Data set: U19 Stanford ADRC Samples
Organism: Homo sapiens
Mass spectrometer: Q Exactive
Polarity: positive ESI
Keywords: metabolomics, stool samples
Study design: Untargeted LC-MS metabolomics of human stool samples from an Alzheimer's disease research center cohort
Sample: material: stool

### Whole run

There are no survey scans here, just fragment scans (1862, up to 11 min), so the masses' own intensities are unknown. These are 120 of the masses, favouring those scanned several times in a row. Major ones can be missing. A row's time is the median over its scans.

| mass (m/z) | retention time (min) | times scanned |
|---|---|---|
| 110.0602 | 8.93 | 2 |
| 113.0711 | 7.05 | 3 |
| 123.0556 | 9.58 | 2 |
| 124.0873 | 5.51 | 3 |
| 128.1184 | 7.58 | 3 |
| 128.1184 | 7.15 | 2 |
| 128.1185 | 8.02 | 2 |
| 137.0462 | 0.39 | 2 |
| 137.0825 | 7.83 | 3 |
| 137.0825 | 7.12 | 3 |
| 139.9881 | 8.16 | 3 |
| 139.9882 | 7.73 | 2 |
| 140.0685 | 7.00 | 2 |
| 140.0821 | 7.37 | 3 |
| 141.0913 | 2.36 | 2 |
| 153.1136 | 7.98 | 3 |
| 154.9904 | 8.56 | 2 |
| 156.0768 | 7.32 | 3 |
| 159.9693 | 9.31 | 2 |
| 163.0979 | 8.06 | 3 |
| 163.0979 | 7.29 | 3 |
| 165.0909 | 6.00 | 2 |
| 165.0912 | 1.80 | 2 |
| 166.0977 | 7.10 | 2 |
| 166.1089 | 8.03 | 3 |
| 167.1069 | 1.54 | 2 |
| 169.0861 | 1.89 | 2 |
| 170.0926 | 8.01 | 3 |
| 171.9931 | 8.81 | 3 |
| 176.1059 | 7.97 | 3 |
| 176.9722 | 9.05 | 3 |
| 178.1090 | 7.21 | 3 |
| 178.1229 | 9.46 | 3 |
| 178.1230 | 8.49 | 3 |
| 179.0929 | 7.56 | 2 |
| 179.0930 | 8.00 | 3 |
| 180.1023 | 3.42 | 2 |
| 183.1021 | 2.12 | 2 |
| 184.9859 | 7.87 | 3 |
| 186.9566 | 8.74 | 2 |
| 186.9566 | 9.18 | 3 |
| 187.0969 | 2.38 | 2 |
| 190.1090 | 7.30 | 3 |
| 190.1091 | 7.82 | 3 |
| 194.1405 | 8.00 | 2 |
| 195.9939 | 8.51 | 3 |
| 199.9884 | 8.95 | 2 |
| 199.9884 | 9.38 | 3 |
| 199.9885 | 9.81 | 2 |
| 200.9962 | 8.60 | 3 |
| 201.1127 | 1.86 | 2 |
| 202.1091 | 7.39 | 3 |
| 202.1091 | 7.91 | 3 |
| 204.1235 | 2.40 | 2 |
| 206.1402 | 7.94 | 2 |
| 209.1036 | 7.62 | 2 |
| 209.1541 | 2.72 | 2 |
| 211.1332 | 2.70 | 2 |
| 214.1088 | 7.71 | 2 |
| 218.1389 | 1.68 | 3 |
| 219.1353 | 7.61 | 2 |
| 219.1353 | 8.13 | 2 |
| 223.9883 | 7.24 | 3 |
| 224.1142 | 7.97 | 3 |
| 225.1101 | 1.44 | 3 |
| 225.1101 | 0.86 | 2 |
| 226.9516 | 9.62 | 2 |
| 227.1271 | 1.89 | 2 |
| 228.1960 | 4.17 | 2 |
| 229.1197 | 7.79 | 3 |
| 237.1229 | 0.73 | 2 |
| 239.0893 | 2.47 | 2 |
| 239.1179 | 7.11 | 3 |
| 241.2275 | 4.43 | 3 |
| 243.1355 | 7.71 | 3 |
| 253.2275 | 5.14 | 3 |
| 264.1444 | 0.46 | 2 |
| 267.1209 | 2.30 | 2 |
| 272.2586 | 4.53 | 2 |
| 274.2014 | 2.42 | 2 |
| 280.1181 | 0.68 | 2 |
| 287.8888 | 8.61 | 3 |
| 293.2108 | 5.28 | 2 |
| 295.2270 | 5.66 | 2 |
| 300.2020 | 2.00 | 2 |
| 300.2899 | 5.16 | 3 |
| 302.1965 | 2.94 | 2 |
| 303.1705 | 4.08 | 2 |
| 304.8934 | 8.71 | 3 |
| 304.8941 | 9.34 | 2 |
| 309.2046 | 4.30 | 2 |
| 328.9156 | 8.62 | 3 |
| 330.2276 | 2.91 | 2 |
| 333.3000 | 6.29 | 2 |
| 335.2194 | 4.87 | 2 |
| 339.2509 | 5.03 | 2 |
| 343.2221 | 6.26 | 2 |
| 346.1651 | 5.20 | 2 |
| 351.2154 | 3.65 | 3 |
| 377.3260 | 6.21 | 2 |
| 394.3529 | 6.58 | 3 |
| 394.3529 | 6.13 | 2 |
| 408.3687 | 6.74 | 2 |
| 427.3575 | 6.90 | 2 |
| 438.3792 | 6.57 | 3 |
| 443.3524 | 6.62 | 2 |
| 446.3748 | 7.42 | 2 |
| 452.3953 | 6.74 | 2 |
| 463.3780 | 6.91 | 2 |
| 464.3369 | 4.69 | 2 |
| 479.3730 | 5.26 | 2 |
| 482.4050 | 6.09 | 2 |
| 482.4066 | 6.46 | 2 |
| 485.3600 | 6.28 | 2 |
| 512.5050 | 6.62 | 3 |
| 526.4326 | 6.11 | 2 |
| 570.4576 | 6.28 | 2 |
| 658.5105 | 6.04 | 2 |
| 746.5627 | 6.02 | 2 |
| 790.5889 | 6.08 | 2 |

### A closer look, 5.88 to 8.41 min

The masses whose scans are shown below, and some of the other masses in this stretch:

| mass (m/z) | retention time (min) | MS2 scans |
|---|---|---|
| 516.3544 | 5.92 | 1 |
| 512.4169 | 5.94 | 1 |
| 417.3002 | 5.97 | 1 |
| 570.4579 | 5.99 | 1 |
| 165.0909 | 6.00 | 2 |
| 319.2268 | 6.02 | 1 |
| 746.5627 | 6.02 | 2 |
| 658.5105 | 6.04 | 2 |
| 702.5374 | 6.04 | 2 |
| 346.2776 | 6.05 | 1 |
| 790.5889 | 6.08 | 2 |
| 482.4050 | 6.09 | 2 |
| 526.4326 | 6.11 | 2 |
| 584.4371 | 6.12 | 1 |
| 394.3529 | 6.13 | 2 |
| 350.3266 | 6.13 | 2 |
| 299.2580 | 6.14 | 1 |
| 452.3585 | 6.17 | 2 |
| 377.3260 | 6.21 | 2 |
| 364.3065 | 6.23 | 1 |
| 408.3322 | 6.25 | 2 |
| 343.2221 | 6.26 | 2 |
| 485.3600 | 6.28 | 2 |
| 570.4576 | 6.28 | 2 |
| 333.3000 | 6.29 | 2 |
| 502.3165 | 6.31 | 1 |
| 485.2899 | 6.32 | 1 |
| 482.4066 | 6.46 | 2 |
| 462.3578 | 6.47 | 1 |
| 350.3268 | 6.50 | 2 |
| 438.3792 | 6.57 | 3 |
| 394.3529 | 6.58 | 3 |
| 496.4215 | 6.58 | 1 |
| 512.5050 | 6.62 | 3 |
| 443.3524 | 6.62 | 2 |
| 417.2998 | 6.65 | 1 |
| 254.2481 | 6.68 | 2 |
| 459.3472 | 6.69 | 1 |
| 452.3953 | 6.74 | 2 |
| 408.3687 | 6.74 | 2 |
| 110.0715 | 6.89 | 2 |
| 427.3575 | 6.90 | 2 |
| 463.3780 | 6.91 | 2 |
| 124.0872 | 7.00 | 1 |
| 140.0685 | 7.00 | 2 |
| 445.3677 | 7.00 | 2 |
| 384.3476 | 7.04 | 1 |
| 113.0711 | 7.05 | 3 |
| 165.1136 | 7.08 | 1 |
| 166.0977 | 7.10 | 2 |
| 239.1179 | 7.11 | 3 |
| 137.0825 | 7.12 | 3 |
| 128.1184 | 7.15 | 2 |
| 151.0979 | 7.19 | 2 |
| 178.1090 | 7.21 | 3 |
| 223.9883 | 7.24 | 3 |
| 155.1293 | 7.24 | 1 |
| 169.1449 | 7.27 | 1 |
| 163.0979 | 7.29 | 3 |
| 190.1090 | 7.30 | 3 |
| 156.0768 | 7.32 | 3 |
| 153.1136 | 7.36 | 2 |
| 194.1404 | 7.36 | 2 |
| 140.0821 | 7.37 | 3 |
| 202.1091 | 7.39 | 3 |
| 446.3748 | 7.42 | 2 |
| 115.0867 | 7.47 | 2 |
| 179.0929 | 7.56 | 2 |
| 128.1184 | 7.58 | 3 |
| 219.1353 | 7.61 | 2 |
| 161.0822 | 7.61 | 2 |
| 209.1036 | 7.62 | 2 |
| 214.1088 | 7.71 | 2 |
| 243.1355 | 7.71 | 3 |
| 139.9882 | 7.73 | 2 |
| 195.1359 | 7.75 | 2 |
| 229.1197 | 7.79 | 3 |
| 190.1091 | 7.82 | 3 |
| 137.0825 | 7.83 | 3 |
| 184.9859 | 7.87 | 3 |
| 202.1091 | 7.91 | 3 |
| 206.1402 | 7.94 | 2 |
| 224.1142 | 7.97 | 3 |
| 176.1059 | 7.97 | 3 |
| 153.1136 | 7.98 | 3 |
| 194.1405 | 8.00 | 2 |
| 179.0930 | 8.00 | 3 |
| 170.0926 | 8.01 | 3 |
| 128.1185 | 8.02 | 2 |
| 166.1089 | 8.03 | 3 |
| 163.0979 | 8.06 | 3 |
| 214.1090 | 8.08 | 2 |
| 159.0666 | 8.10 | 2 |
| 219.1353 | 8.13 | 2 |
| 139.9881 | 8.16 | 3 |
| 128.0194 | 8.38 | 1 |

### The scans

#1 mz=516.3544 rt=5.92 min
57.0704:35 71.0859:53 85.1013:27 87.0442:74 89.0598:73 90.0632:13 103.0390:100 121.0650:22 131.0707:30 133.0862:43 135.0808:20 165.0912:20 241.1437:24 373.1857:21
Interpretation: Tentatively CCCCCCCCCc1ccc(OCCOCCOCCOCCOCCOCC(=O)O)cc1 or a related isomer (C27H46O8, [M+NH4]+).
Fragment ions:
m/z 373.1857 C18H29O8+
m/z 241.1437 C13H21O4+
m/z 165.0912 C10H13O2+
m/z 135.0808 C9H11O+
m/z 131.0707 C6H11O3+
m/z 121.0650 C8H9O+
m/z 103.0390 C4H7O3+
m/z 87.0442 C4H7O2+
m/z 85.1013 C6H13+
m/z 71.0859 C5H11+
m/z 57.0704 C4H9+
Candidates for C27H46O8 [M+NH4]+, with the chance of each:
CCCCCCCCCc1ccc(OCCOCCOCCOCCOCCOCC(=O)O)cc1 (0.34)
CCCCCCC(C)(C)c1ccc(OCCOCCOCCOCCOCCOCC(=O)O)cc1 (in silico) (0.03)
not listed (0.63)

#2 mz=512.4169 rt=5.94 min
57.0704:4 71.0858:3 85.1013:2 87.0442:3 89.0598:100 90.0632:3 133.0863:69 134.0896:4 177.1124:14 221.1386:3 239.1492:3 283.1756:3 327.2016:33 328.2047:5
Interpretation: Likely formula C26H54O8 ([M+NH4]+, ion C26H58NO8+). Likely class: Organooxygen compounds.
Fragment ions:
m/z 327.2016 C14H31O8+
m/z 177.1124 C8H17O4+
m/z 133.0863 C6H13O3+
m/z 89.0598 C4H9O2+

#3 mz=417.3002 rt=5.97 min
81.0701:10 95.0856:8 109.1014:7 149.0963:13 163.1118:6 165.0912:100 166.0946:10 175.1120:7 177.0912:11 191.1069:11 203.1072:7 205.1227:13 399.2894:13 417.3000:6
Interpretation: The ion is C26H41O4+. Likely class: Prenol lipids.
Fragment ions:
m/z 417.3000 C26H41O4+ precursor
m/z 399.2894 C26H39O3+
m/z 205.1227 C13H17O2+
m/z 203.1072 C13H15O2+
m/z 191.1069 C12H15O2+
m/z 177.0912 C11H13O2+
m/z 175.1120 C12H15O+
m/z 165.0912 C10H13O2+
m/z 163.1118 C11H15O+
m/z 149.0963 C10H13O+
m/z 109.1014 C8H13+
m/z 95.0856 C7H11+
m/z 81.0701 C6H9+

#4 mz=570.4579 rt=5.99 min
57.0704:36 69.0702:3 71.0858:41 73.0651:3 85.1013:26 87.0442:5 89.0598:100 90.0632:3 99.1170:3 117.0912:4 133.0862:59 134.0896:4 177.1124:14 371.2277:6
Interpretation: Tentatively CCCCCCCCCCCCCOCCOCCOCCOCCOCCOCCOCCOCCO or a related isomer (C29H60O9, [M+NH4]+). Likely class: Organooxygen compounds.
Fragment ions:
m/z 371.2277 C16H35O9+
m/z 177.1124 C8H17O4+
m/z 133.0862 C6H13O3+
m/z 117.0912 C6H13O2+
m/z 89.0598 C4H9O2+
m/z 87.0442 C4H7O2+
m/z 85.1013 C6H13+
m/z 71.0858 C5H11+
m/z 57.0704 C4H9+
Candidates for C29H60O9 [M+NH4]+, with the chance of each:
CCCCCCCCCCCCCOCCOCCOCCOCCOCCOCCOCCOCCO (0.41)
CC(C)CCCCCCCCCCOCCOCCOCCOCCOCCOCCOCCOCCO (0.10)
not listed (0.49)

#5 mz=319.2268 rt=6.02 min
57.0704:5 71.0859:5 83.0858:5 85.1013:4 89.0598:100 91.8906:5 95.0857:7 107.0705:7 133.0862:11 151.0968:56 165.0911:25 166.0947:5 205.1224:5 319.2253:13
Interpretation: The ion is C20H31O3+. May be an in-source fragment.
Fragment ions:
m/z 319.2253 C20H31O3+ precursor
m/z 205.1224 C13H17O2+
m/z 165.0911 C10H13O2+
m/z 107.0705 C4H11O3+
m/z 95.0857 C7H11+
m/z 85.1013 C6H13+
m/z 83.0858 C6H11+
m/z 71.0859 C5H11+
m/z 57.0704 C4H9+

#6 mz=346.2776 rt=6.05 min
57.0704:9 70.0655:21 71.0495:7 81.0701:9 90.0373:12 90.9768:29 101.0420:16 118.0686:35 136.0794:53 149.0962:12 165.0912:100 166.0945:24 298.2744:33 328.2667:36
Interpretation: Likely formula C19H39NO2S ([M+H]+, ion C19H40NO2S+).
Fragment ions:
m/z 328.2667 C19H38NOS+
m/z 298.2744 C18H36NO2+
m/z 149.0962 C10H13O+
m/z 136.0794 C5H14NOS+
m/z 118.0686 C5H12NS+
m/z 101.0420 C5H9S+
m/z 90.0373 C3H8NS+
m/z 81.0701 C6H9+
m/z 71.0495 C4H7O+
m/z 70.0655 C4H8N+
m/z 57.0704 C4H9+

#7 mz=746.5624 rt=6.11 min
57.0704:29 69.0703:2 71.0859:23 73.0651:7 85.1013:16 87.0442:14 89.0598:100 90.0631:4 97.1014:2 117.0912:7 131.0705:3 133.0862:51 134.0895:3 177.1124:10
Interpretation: Likely formula C37H76O13 ([M+NH4]+, ion C37H80NO13+). Likely class: Organooxygen compounds.
Fragment ions:
m/z 177.1124 C8H17O4+
m/z 133.0862 C6H13O3+
m/z 117.0912 C6H13O2+
m/z 89.0598 C4H9O2+
m/z 87.0442 C4H7O2+
m/z 85.1013 C6H13+
m/z 73.0651 C4H9O+
m/z 71.0859 C5H11+
m/z 57.0704 C4H9+

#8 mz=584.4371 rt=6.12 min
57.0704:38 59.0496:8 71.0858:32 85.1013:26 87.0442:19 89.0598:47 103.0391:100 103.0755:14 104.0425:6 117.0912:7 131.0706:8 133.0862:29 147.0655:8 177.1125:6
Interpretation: Likely formula C29H58O10 ([M+NH4]+, ion C29H62NO10+). Likely class: Carboxylic acids and derivatives.
Fragment ions:
m/z 177.1125 C8H17O4+
m/z 147.0655 C6H11O4+
m/z 133.0862 C6H13O3+
m/z 131.0706 C6H11O3+
m/z 117.0912 C6H13O2+
m/z 103.0755 C5H11O2+
m/z 103.0391 C4H7O3+
m/z 89.0598 C4H9O2+
m/z 87.0442 C4H7O2+
m/z 85.1013 C6H13+
m/z 71.0858 C5H11+
m/z 59.0496 C3H7O+
m/z 57.0704 C4H9+
Candidates for C29H58O10 [M+NH4]+, with the chance of each:
CCCCCCCCCCCCCOCCOCCOCCOCCOCCOCCOCCOCC(=O)O (0.50)
not listed (0.50)

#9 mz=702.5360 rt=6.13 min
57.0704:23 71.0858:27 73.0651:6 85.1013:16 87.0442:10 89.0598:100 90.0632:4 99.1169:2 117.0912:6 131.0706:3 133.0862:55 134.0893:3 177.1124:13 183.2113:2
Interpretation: Likely formula C35H72O12 ([M+NH4]+, ion C35H76NO12+). Likely class: Organooxygen compounds.
Fragment ions:
m/z 177.1124 C8H17O4+
m/z 133.0862 C6H13O3+
m/z 117.0912 C6H13O2+
m/z 89.0598 C4H9O2+
m/z 87.0442 C4H7O2+
m/z 85.1013 C6H13+
m/z 73.0651 C4H9O+
m/z 71.0858 C5H11+
m/z 57.0704 C4H9+

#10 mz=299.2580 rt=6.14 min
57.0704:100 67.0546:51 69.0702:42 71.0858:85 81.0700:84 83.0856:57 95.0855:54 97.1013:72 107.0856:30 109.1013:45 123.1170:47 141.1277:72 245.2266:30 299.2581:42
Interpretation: The ion is C18H35O3+.
Fragment ions:
m/z 299.2581 C18H35O3+ precursor
m/z 245.2266 C18H29+
m/z 141.1277 C9H17O+
m/z 123.1170 C9H15+
m/z 109.1013 C8H13+
m/z 107.0856 C8H11+
m/z 97.1013 C7H13+
m/z 95.0855 C7H11+
m/z 83.0856 C6H11+
m/z 81.0700 C6H9+
m/z 71.0858 C5H11+
m/z 69.0702 C5H9+
m/z 67.0546 C5H7+
m/z 57.0704 C4H9+

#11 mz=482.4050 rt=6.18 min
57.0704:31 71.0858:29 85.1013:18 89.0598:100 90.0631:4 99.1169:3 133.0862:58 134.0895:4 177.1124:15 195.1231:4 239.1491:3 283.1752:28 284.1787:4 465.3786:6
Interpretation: Likely formula C25H52O7 ([M+NH4]+, ion C25H56NO7+). Likely class: Organooxygen compounds.
Fragment ions:
m/z 465.3786 C25H53O7+
m/z 283.1752 C12H27O7+
m/z 85.1013 C6H13+
m/z 71.0858 C5H11+
m/z 57.0704 C4H9+

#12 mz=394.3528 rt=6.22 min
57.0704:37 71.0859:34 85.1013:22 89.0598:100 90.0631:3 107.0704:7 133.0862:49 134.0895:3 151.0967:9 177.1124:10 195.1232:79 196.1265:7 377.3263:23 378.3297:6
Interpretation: Likely formula C21H44O5 ([M+NH4]+, ion C21H48NO5+). Likely class: Organooxygen compounds.
Fragment ions:
m/z 377.3263 C21H45O5+
m/z 195.1232 C8H19O5+
m/z 151.0967 C6H15O4+
m/z 107.0704 C4H11O3+
m/z 85.1013 C6H13+
m/z 71.0859 C5H11+
m/z 57.0704 C4H9+

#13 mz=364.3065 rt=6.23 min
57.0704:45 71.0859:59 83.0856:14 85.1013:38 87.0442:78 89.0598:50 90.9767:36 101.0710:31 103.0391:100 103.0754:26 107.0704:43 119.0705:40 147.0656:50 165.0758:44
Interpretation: Likely formula C19H38O5 ([M+NH4]+, ion C19H42NO5+).
Fragment ions:
m/z 165.0758 C6H13O5+
m/z 147.0656 C6H11O4+
m/z 119.0705 C5H11O3+
m/z 107.0704 C4H11O3+
m/z 103.0754 C5H11O2+
m/z 103.0391 C4H7O3+
m/z 87.0442 C4H7O2+
m/z 85.1013 C6H13+
m/z 83.0856 C6H11+
m/z 71.0859 C5H11+
m/z 57.0704 C4H9+
Candidates for C19H38O5 [M+NH4]+, with the chance of each:
2-[2-(2-tridecoxyethoxy)ethoxy]acetic acid, CCCCCCCCCCCCCOCCOCCOCC(=O)O (0.36)
not listed (0.64)

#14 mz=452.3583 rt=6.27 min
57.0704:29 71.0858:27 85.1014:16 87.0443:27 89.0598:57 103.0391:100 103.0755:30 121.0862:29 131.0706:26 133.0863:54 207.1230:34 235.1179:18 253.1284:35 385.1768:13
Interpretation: Likely formula C23H46O7 ([M+NH4]+, ion C23H50NO7+). Likely class: Carboxylic acids and derivatives.
Fragment ions:
m/z 253.1284 C10H21O7+
m/z 235.1179 C10H19O6+
m/z 207.1230 C9H19O5+
m/z 133.0863 C6H13O3+
m/z 131.0706 C6H11O3+
m/z 121.0862 C5H13O3+
m/z 103.0755 C5H11O2+
m/z 103.0391 C4H7O3+
m/z 89.0598 C4H9O2+
m/z 87.0443 C4H7O2+
m/z 85.1014 C6H13+
m/z 71.0858 C5H11+
m/z 57.0704 C4H9+

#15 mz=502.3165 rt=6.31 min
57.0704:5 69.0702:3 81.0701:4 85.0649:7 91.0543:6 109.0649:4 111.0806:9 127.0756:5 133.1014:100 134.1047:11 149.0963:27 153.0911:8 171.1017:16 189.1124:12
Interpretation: Level 3: C29H40O6 | [M+NH4]+ | CCCc1ccc(C2OC(C(O)CO)C3OC(c4ccc(CCC)cc4)OC(CCC)C3O2)cc1 or isomer. Compound class: Benzenoids / Benzene and substituted derivatives.
Fragment ions:
m/z 189.1124 C9H17O4+
m/z 171.1017 C9H15O3+
m/z 153.0911 C9H13O2+
m/z 149.0963 C10H13O+
m/z 133.1014 C10H13+
m/z 109.0649 C7H9O+
m/z 91.0543 C7H7+
m/z 85.0649 C5H9O+

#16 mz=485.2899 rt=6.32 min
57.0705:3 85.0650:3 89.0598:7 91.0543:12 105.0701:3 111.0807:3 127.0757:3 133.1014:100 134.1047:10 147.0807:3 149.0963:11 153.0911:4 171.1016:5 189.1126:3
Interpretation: Comes out with scan 15, and together they fit one molecule, C29H40O6, as [M+NH4]+ there and [M+H]+ here. C29H40O6, [M+H]+: C1(c2ccc(CCC)cc2)OC(C(O)CO)C2OC(c3ccc(CCC)cc3)OC(CCC)C2O1 or an isomer (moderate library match). Belongs to Benzenoids / Benzene and substituted derivatives.
Fragment ions:
m/z 153.0911 C9H13O2+
m/z 149.0963 C10H13O+
m/z 147.0807 C10H11O+
m/z 133.1014 C10H13+
m/z 111.0807 C7H11O+
m/z 105.0701 C8H9+
m/z 91.0543 C7H7+

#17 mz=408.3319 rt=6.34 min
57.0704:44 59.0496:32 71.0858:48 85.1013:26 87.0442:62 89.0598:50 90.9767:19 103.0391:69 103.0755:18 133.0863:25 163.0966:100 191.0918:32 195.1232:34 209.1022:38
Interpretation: Likely formula C21H42O6 ([M+NH4]+, ion C21H46NO6+).
Fragment ions:
m/z 209.1022 C8H17O6+
m/z 195.1232 C8H19O5+
m/z 191.0918 C8H15O5+
m/z 163.0966 C7H15O4+
m/z 103.0755 C5H11O2+
m/z 103.0391 C4H7O3+
m/z 87.0442 C4H7O2+
m/z 85.1013 C6H13+
m/z 71.0858 C5H11+
m/z 59.0496 C3H7O+
m/z 57.0704 C4H9+

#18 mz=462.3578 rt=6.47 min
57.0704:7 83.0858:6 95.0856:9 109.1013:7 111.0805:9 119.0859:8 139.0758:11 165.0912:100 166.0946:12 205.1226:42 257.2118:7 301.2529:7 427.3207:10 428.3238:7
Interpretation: Tentative composition C28H48NO4+.
Fragment ions:
m/z 427.3207 C28H43O3+
m/z 301.2529 C21H33O+
m/z 257.2118 C15H29O3+
m/z 205.1226 C13H17O2+
m/z 165.0912 C10H13O2+
m/z 139.0758 C8H11O2+
m/z 119.0859 C9H11+
m/z 111.0805 C7H11O+
m/z 109.1013 C8H13+
m/z 95.0856 C7H11+
m/z 83.0858 C6H11+
m/z 57.0704 C4H9+

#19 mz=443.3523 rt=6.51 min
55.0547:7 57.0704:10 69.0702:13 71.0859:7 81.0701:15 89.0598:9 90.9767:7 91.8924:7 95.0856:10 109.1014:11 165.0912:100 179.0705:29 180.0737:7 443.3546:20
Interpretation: The ion is C29H47O3+. Likely class: Prenol lipids.
Fragment ions:
m/z 443.3546 C29H47O3+ precursor
m/z 179.0705 C10H11O3+
m/z 165.0912 C10H13O2+
m/z 109.1014 C8H13+
m/z 95.0856 C7H11+
m/z 81.0701 C6H9+
m/z 71.0859 C5H11+
m/z 69.0702 C5H9+
m/z 57.0704 C4H9+
m/z 55.0547 C4H7+
Candidates, with the chance of each:
13'-carboxy-alpha-tocopherol, Cc1c(C)c2c(c(C)c1O)CCC(C)(CCCC(C)CCCC(C)CCCC(C)C(=O)O)O2 as [M+H-H2O]+ (0.14)
CC(C)=CCCC(C)=CCCC(C)=CCCC(C)(O)CCc1c(C)c(O)c(C)c(C)c1O as [M+H]+ (0.13)
not listed (0.73)

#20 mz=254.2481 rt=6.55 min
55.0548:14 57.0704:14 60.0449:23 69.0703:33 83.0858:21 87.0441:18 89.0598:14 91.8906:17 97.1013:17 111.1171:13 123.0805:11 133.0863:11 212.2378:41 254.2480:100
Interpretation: The ion is C16H32NO+.
Fragment ions:
m/z 254.2480 C16H32NO+ precursor
m/z 212.2378 C14H30N+
m/z 123.0805 C8H11O+
m/z 111.1171 C8H15+
m/z 97.1013 C7H13+
m/z 83.0858 C6H11+
m/z 69.0703 C5H9+
m/z 60.0449 C2H6NO+
m/z 57.0704 C4H9+
m/z 55.0548 C4H7+
Candidates, with the chance of each:
N-(3-hydroxytetradecan-2-yl)acetamide, CCCCCCCCCCCC(O)C(C)NC(C)=O as [M+H-H2O]+ (0.18)
N-[(Z)-tetradec-9-enyl]acetamide, CCCCC=CCCCCCCCCNC(C)=O as [M+H]+ (0.14)
not listed (0.68)

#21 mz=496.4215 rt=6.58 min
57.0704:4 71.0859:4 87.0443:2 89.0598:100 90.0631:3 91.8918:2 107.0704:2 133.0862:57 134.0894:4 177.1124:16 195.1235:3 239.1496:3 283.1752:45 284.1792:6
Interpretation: Likely formula C26H54O7 ([M+NH4]+, ion C26H58NO7+). Likely class: Organooxygen compounds.
Fragment ions:
m/z 283.1752 C12H27O7+

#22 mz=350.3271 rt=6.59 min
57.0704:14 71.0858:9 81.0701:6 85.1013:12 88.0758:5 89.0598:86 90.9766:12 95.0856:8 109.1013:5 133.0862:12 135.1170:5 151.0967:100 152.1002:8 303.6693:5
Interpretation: Likely formula C19H40O4 ([M+NH4]+, ion C19H44NO4+). Likely class: Organooxygen compounds.
Fragment ions:
m/z 151.0967 C6H15O4+
m/z 135.1170 C10H15+
m/z 109.1013 C8H13+
m/z 95.0856 C7H11+
m/z 85.1013 C6H13+
m/z 81.0701 C6H9+
m/z 71.0858 C5H11+
m/z 57.0704 C4H9+
Candidates for C19H40O4 [M+NH4]+, with the chance of each:
2-[2-(2-tridecoxyethoxy)ethoxy]ethanol, CCCCCCCCCCCCCOCCOCCOCCO (0.50)
2-[2-(2-tridecan-2-yloxyethoxy)ethoxy]ethanol, CCCCCCCCCCCC(C)OCCOCCOCCO (0.09)
not listed (0.41)

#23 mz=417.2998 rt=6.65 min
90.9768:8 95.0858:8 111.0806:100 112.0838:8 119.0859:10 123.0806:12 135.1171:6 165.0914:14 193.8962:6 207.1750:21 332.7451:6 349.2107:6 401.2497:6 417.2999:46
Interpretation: The ion is C26H41O4+.
Fragment ions:
m/z 417.2999 C26H41O4+ precursor
m/z 207.1750 C14H23O+
m/z 165.0914 C10H13O2+
m/z 135.1171 C10H15+
m/z 123.0806 C8H11O+
m/z 119.0859 C9H11+
m/z 111.0806 C7H11O+
m/z 95.0858 C7H11+
Candidates for C26H40O4 [M+H]+, with the chance of each:
CC(=O)OCCCCC1(O)CCC2C3CCC4=CC(=O)CC(C)C4(C)C3CCC21C (0.25)
C=C1C(=CC=C2CCCC3(C)C2CCC3C(C)CCC(O)C2CO2)CC(O)CC1O (0.23)
CCC(=O)OCCCC1(O)CCC2C3CCC4=CC(=O)CC(C)C4(C)C3CCC21C (0.19)
not listed (0.33)

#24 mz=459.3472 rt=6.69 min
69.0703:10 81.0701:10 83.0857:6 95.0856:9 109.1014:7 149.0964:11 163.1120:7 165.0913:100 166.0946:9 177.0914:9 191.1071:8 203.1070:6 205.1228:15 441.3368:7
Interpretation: The ion is C29H47O4+.
Fragment ions:
m/z 441.3368 C29H45O3+
m/z 205.1228 C13H17O2+
m/z 203.1070 C13H15O2+
m/z 191.1071 C12H15O2+
m/z 177.0914 C11H13O2+
m/z 165.0913 C10H13O2+
m/z 163.1120 C11H15O+
m/z 149.0964 C10H13O+
m/z 109.1014 C8H13+
m/z 95.0856 C7H11+
m/z 83.0857 C6H11+
m/z 81.0701 C6H9+
m/z 69.0703 C5H9+

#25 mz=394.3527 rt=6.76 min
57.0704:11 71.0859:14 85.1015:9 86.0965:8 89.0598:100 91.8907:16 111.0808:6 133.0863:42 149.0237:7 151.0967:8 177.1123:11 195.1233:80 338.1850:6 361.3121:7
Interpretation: Likely formula C21H44O5 ([M+NH4]+, ion C21H48NO5+). Likely class: Organooxygen compounds.
Fragment ions:
m/z 195.1233 C8H19O5+
m/z 151.0967 C6H15O4+
m/z 111.0808 C7H11O+
m/z 85.1015 C6H13+
m/z 71.0859 C5H11+
m/z 57.0704 C4H9+
Candidates for C21H44O5 [M+NH4]+, with the chance of each:
2-[2-[2-(2-tridecoxyethoxy)ethoxy]ethoxy]ethanol, CCCCCCCCCCCCCOCCOCCOCCOCCO (0.13)
2-[2-[2-(2-tridecan-7-yloxyethoxy)ethoxy]ethoxy]ethanol, CCCCCCC(CCCCCC)OCCOCCOCCOCCO (0.06)
CCCCCCCCCCCC(C)OCCOCCOCCOCCO (in silico) (0.04)
not listed (0.77)

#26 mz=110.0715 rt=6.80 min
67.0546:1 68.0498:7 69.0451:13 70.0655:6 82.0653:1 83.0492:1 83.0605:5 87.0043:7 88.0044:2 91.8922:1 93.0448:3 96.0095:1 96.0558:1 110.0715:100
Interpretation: The ion is C5H8N3+.
Fragment ions:
m/z 110.0715 C5H8N3+ precursor
m/z 96.0558 C4H6N3+
m/z 93.0448 C5H5N2+
m/z 83.0605 C4H7N2+
m/z 70.0655 C4H8N+
m/z 69.0451 C3H5N2+
m/z 68.0498 C4H6N+

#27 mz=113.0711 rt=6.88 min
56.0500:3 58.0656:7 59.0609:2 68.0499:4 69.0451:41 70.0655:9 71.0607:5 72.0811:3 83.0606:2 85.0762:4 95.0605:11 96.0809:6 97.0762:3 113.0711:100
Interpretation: Likely formula C5H8N2O ([M+H]+, ion C5H9N2O+).
Fragment ions:
m/z 113.0711 C5H9N2O+ precursor
m/z 95.0605 C5H7N2+
m/z 85.0762 C4H9N2+
m/z 83.0606 C4H7N2+
m/z 71.0607 C3H7N2+
m/z 70.0655 C4H8N+
m/z 69.0451 C3H5N2+
m/z 68.0499 C4H6N+
m/z 59.0609 C2H7N2+
m/z 58.0656 C3H8N+
m/z 56.0500 C3H6N+
Candidates for C5H8N2O [M+H]+, with the chance of each:
OCCn1ccnc1 (0.25)
not listed (0.75)

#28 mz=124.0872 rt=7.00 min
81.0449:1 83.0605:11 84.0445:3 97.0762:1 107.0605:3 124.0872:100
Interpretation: The ion is C6H10N3+.
Fragment ions:
m/z 124.0872 C6H10N3+ precursor
m/z 107.0605 C6H7N2+
m/z 97.0762 C5H9N2+
m/z 83.0605 C4H7N2+
m/z 81.0449 C4H5N2+

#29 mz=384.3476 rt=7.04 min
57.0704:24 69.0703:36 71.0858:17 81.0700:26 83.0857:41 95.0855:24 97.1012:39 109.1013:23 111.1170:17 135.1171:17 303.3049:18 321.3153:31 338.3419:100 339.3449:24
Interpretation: Likely formula C23H45NO3 ([M+H]+, ion C23H46NO3+).
Fragment ions:
m/z 338.3419 C22H44NO+
m/z 321.3153 C22H41O+
m/z 303.3049 C22H39+
m/z 135.1171 C10H15+
m/z 111.1170 C8H15+
m/z 109.1013 C8H13+
m/z 97.1012 C7H13+
m/z 95.0855 C7H11+
m/z 83.0857 C6H11+
m/z 81.0700 C6H9+
m/z 71.0858 C5H11+
m/z 69.0703 C5H9+
m/z 57.0704 C4H9+

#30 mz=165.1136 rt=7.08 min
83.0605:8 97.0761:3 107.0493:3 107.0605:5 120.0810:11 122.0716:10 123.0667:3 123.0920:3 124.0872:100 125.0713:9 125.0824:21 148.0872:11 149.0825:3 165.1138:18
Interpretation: The ion is C8H13N4+.
Fragment ions:
m/z 165.1138 C8H13N4+ precursor
m/z 148.0872 C8H10N3+
m/z 125.0824 C5H9N4+
m/z 124.0872 C6H10N3+
m/z 122.0716 C6H8N3+
m/z 107.0605 C6H7N2+
m/z 83.0605 C4H7N2+

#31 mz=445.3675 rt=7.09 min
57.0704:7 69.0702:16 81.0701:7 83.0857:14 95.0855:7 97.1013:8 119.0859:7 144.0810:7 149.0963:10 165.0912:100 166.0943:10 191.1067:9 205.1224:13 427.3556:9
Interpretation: The ion is C29H49O3+.
Fragment ions:
m/z 205.1224 C13H17O2+
m/z 191.1067 C12H15O2+
m/z 165.0912 C10H13O2+
m/z 149.0963 C10H13O+
m/z 119.0859 C9H11+
m/z 97.1013 C7H13+
m/z 95.0855 C7H11+
m/z 83.0857 C6H11+
m/z 81.0701 C6H9+
m/z 69.0702 C5H9+
m/z 57.0704 C4H9+

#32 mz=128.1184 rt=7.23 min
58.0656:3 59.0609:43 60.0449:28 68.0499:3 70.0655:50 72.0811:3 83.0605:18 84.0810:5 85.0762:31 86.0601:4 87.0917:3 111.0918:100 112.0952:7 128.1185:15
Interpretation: The ion is C6H14N3+.
Fragment ions:
m/z 128.1185 C6H14N3+ precursor
m/z 111.0918 C6H11N2+
m/z 85.0762 C4H9N2+
m/z 84.0810 C5H10N+
m/z 83.0605 C4H7N2+
m/z 70.0655 C4H8N+
m/z 59.0609 C2H7N2+
Candidates for C6H13N3 [M+H]+, with the chance of each:
2-(2-methyl-4,5-dihydroimidazol-1-yl)ethanamine, CC1=NCCN1CCN (0.10)
not listed (0.90)

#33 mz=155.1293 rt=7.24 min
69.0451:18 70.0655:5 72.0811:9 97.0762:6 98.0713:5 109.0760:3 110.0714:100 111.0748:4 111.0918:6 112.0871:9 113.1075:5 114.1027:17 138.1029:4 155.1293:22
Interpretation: The ion is C7H15N4+.
Fragment ions:
m/z 155.1293 C7H15N4+ precursor
m/z 138.1029 C7H12N3+
m/z 114.1027 C5H12N3+
m/z 113.1075 C6H13N2+
m/z 112.0871 C5H10N3+
m/z 111.0918 C6H11N2+
m/z 110.0714 C5H8N3+
m/z 98.0713 C4H8N3+
m/z 97.0762 C5H9N2+
m/z 72.0811 C4H10N+
m/z 70.0655 C4H8N+
m/z 69.0451 C3H5N2+

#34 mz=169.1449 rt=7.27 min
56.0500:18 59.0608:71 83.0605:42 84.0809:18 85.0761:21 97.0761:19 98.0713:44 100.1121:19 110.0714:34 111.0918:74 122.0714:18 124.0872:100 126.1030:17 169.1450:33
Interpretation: The ion is C8H17N4+.
Fragment ions:
m/z 169.1450 C8H17N4+ precursor
m/z 126.1030 C6H12N3+
m/z 124.0872 C6H10N3+
m/z 111.0918 C6H11N2+
m/z 110.0714 C5H8N3+
m/z 100.1121 C6H14N+
m/z 98.0713 C4H8N3+
m/z 97.0761 C5H9N2+
m/z 85.0761 C4H9N2+
m/z 84.0809 C5H10N+
m/z 83.0605 C4H7N2+
m/z 59.0608 C2H7N2+
m/z 56.0500 C3H6N+

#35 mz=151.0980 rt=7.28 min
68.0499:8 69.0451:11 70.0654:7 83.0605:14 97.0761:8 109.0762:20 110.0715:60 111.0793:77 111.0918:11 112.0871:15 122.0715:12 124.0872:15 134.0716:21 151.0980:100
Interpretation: The ion is C7H11N4+.
Fragment ions:
m/z 151.0980 C7H11N4+ precursor
m/z 134.0716 C7H8N3+
m/z 124.0872 C6H10N3+
m/z 122.0715 C6H8N3+
m/z 112.0871 C5H10N3+
m/z 111.0918 C6H11N2+
m/z 110.0715 C5H8N3+
m/z 109.0762 C6H9N2+
m/z 97.0761 C5H9N2+
m/z 83.0605 C4H7N2+
m/z 70.0654 C4H8N+
m/z 69.0451 C3H5N2+
m/z 68.0499 C4H6N+

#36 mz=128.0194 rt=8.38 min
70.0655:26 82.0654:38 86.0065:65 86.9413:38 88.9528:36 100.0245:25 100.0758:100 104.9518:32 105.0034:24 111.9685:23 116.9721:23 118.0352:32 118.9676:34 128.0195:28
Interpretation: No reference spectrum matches. No confident formula. Neutral losses: CO to 100.0245.

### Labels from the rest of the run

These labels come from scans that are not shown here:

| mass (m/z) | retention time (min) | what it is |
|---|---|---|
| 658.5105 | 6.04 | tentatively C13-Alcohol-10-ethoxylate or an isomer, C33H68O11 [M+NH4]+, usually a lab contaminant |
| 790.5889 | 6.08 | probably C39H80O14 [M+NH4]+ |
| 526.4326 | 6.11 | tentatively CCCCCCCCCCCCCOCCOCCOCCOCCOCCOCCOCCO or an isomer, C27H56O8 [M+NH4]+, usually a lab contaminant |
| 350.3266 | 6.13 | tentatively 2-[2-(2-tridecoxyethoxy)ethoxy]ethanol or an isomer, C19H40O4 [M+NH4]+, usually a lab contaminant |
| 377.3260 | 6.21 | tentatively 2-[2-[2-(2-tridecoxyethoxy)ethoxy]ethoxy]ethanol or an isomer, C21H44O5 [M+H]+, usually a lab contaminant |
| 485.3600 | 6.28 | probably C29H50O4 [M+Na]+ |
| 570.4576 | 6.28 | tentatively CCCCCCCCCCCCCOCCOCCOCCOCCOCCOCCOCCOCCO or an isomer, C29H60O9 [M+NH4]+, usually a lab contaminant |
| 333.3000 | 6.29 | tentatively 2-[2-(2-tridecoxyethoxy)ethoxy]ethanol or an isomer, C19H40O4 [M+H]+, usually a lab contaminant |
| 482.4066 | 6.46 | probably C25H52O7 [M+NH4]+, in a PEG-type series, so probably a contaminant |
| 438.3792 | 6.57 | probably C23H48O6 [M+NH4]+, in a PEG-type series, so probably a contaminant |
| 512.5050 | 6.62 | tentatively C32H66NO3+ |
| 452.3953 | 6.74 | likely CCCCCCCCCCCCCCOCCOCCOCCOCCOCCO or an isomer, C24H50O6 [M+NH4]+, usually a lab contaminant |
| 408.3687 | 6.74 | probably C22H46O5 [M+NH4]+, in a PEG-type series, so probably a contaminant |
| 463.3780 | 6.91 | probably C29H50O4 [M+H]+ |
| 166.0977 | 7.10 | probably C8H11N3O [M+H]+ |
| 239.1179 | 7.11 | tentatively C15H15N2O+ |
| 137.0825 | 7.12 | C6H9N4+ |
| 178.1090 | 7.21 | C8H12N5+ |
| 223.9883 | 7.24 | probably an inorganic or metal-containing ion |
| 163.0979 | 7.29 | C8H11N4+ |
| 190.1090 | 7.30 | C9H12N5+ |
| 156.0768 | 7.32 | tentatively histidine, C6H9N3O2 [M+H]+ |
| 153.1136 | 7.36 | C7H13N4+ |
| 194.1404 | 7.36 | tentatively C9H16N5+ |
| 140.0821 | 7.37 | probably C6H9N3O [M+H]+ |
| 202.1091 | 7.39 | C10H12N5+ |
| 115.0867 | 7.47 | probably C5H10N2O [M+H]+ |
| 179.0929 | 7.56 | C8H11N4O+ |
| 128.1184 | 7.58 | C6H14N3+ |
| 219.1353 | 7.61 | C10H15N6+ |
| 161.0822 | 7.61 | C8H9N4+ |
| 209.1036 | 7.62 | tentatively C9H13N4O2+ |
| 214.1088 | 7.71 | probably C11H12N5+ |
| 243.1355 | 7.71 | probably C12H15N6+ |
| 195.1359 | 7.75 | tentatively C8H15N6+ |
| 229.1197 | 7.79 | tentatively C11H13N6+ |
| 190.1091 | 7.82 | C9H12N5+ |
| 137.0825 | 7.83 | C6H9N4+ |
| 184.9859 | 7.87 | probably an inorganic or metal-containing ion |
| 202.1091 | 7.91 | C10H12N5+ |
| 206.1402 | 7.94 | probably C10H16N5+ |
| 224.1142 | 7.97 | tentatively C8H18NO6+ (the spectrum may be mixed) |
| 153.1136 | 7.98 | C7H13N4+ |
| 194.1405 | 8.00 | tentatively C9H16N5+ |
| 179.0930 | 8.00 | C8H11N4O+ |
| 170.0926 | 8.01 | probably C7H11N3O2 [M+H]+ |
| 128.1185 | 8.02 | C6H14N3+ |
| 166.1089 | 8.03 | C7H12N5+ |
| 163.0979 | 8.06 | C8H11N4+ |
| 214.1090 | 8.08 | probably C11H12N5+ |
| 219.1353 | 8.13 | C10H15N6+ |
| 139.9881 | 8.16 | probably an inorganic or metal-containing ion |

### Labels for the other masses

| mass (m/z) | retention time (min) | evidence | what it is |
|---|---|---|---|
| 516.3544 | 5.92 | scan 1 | tentatively CCCCCCCCCc1ccc(OCCOCCOCCOCCOCCOCC(=O)O)cc1 or an isomer, C27H46O8 [M+NH4]+, usually a lab contaminant |
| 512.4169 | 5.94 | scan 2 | probably C26H54O8 [M+NH4]+, in a PEG-type series, so probably a contaminant |
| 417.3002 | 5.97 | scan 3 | C26H41O4+ |
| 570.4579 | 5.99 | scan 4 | tentatively CCCCCCCCCCCCCOCCOCCOCCOCCOCCOCCOCCOCCO or an isomer, C29H60O9 [M+NH4]+, usually a lab contaminant |
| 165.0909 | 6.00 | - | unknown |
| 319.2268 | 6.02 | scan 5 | C20H31O3+ |
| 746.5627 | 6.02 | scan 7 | probably C37H76O13 [M+NH4]+ |
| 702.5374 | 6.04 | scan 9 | probably C35H72O12 [M+NH4]+ |
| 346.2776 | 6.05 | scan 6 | probably C19H39NO2S [M+H]+ |
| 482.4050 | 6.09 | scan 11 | probably C25H52O7 [M+NH4]+, in a PEG-type series, so probably a contaminant |
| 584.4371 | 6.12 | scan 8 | probably C29H58O10 [M+NH4]+, in a PEG-type series, so probably a contaminant |
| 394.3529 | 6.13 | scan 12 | probably C21H44O5 [M+NH4]+, in a PEG-type series, so probably a contaminant |
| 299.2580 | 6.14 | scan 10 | C18H35O3+ |
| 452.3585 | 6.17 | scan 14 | probably C23H46O7 [M+NH4]+, in a PEG-type series, so probably a contaminant |
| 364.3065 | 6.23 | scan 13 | probably C19H38O5 [M+NH4]+, in a PEG-type series, so probably a contaminant |
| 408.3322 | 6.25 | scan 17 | probably C21H42O6 [M+NH4]+, in a PEG-type series, so probably a contaminant |
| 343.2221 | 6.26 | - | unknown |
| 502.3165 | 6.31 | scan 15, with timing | probably [M+NH4]+ of the molecule that gives 485.2899 (C29H40O6) |
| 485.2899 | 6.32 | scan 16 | tentatively CCCc1ccc(C2OC(C(O)CO)C3OC(c4ccc(CCC)cc4)OC(CCC)C3O2)cc1 or an isomer, C29H40O6 [M+H]+ |
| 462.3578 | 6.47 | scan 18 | tentatively C28H48NO4+ |
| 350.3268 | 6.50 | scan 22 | probably C19H40O4 [M+NH4]+, in a PEG-type series, so probably a contaminant |
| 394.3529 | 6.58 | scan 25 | probably C21H44O5 [M+NH4]+, in a PEG-type series, so probably a contaminant |
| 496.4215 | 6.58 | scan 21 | probably C26H54O7 [M+NH4]+, in a PEG-type series, so probably a contaminant |
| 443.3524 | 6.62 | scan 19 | C29H47O3+ |
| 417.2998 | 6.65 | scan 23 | C26H41O4+ |
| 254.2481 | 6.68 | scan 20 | C16H32NO+ |
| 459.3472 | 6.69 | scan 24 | C29H47O4+ |
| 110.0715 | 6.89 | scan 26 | C5H8N3+ |
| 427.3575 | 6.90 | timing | probably [M+H-2H2O]+ of the molecule that gives 463.3780 (C29H50O4) |
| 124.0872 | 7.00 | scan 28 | C6H10N3+ |
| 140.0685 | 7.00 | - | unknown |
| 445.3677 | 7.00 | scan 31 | C29H49O3+ |
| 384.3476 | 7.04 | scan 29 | probably C23H45NO3 [M+H]+ |
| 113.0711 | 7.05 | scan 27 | probably C5H8N2O [M+H]+ |
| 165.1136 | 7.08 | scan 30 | C8H13N4+ |
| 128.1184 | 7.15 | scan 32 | C6H14N3+ |
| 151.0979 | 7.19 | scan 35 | C7H11N4+ |
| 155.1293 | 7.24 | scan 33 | C7H15N4+ |
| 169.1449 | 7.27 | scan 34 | C8H17N4+ |
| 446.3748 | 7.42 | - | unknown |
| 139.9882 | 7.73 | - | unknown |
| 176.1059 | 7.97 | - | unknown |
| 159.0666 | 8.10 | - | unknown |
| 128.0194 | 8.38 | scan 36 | unknown |

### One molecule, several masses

- At 6.32 min, 2 masses probably come from one molecule, tentatively CCCc1ccc(C2OC(C(O)CO)C3OC(c4ccc(CCC)cc4)OC(CCC)C3O2)cc1 or an isomer (C29H40O6): 485.2899 [M+H]+ and 502.3165 [M+NH4]+.
- At 6.91 min, 2 masses probably come from one molecule, C29H50O4: 463.3780 [M+H]+ and 427.3575 [M+H-2H2O]+.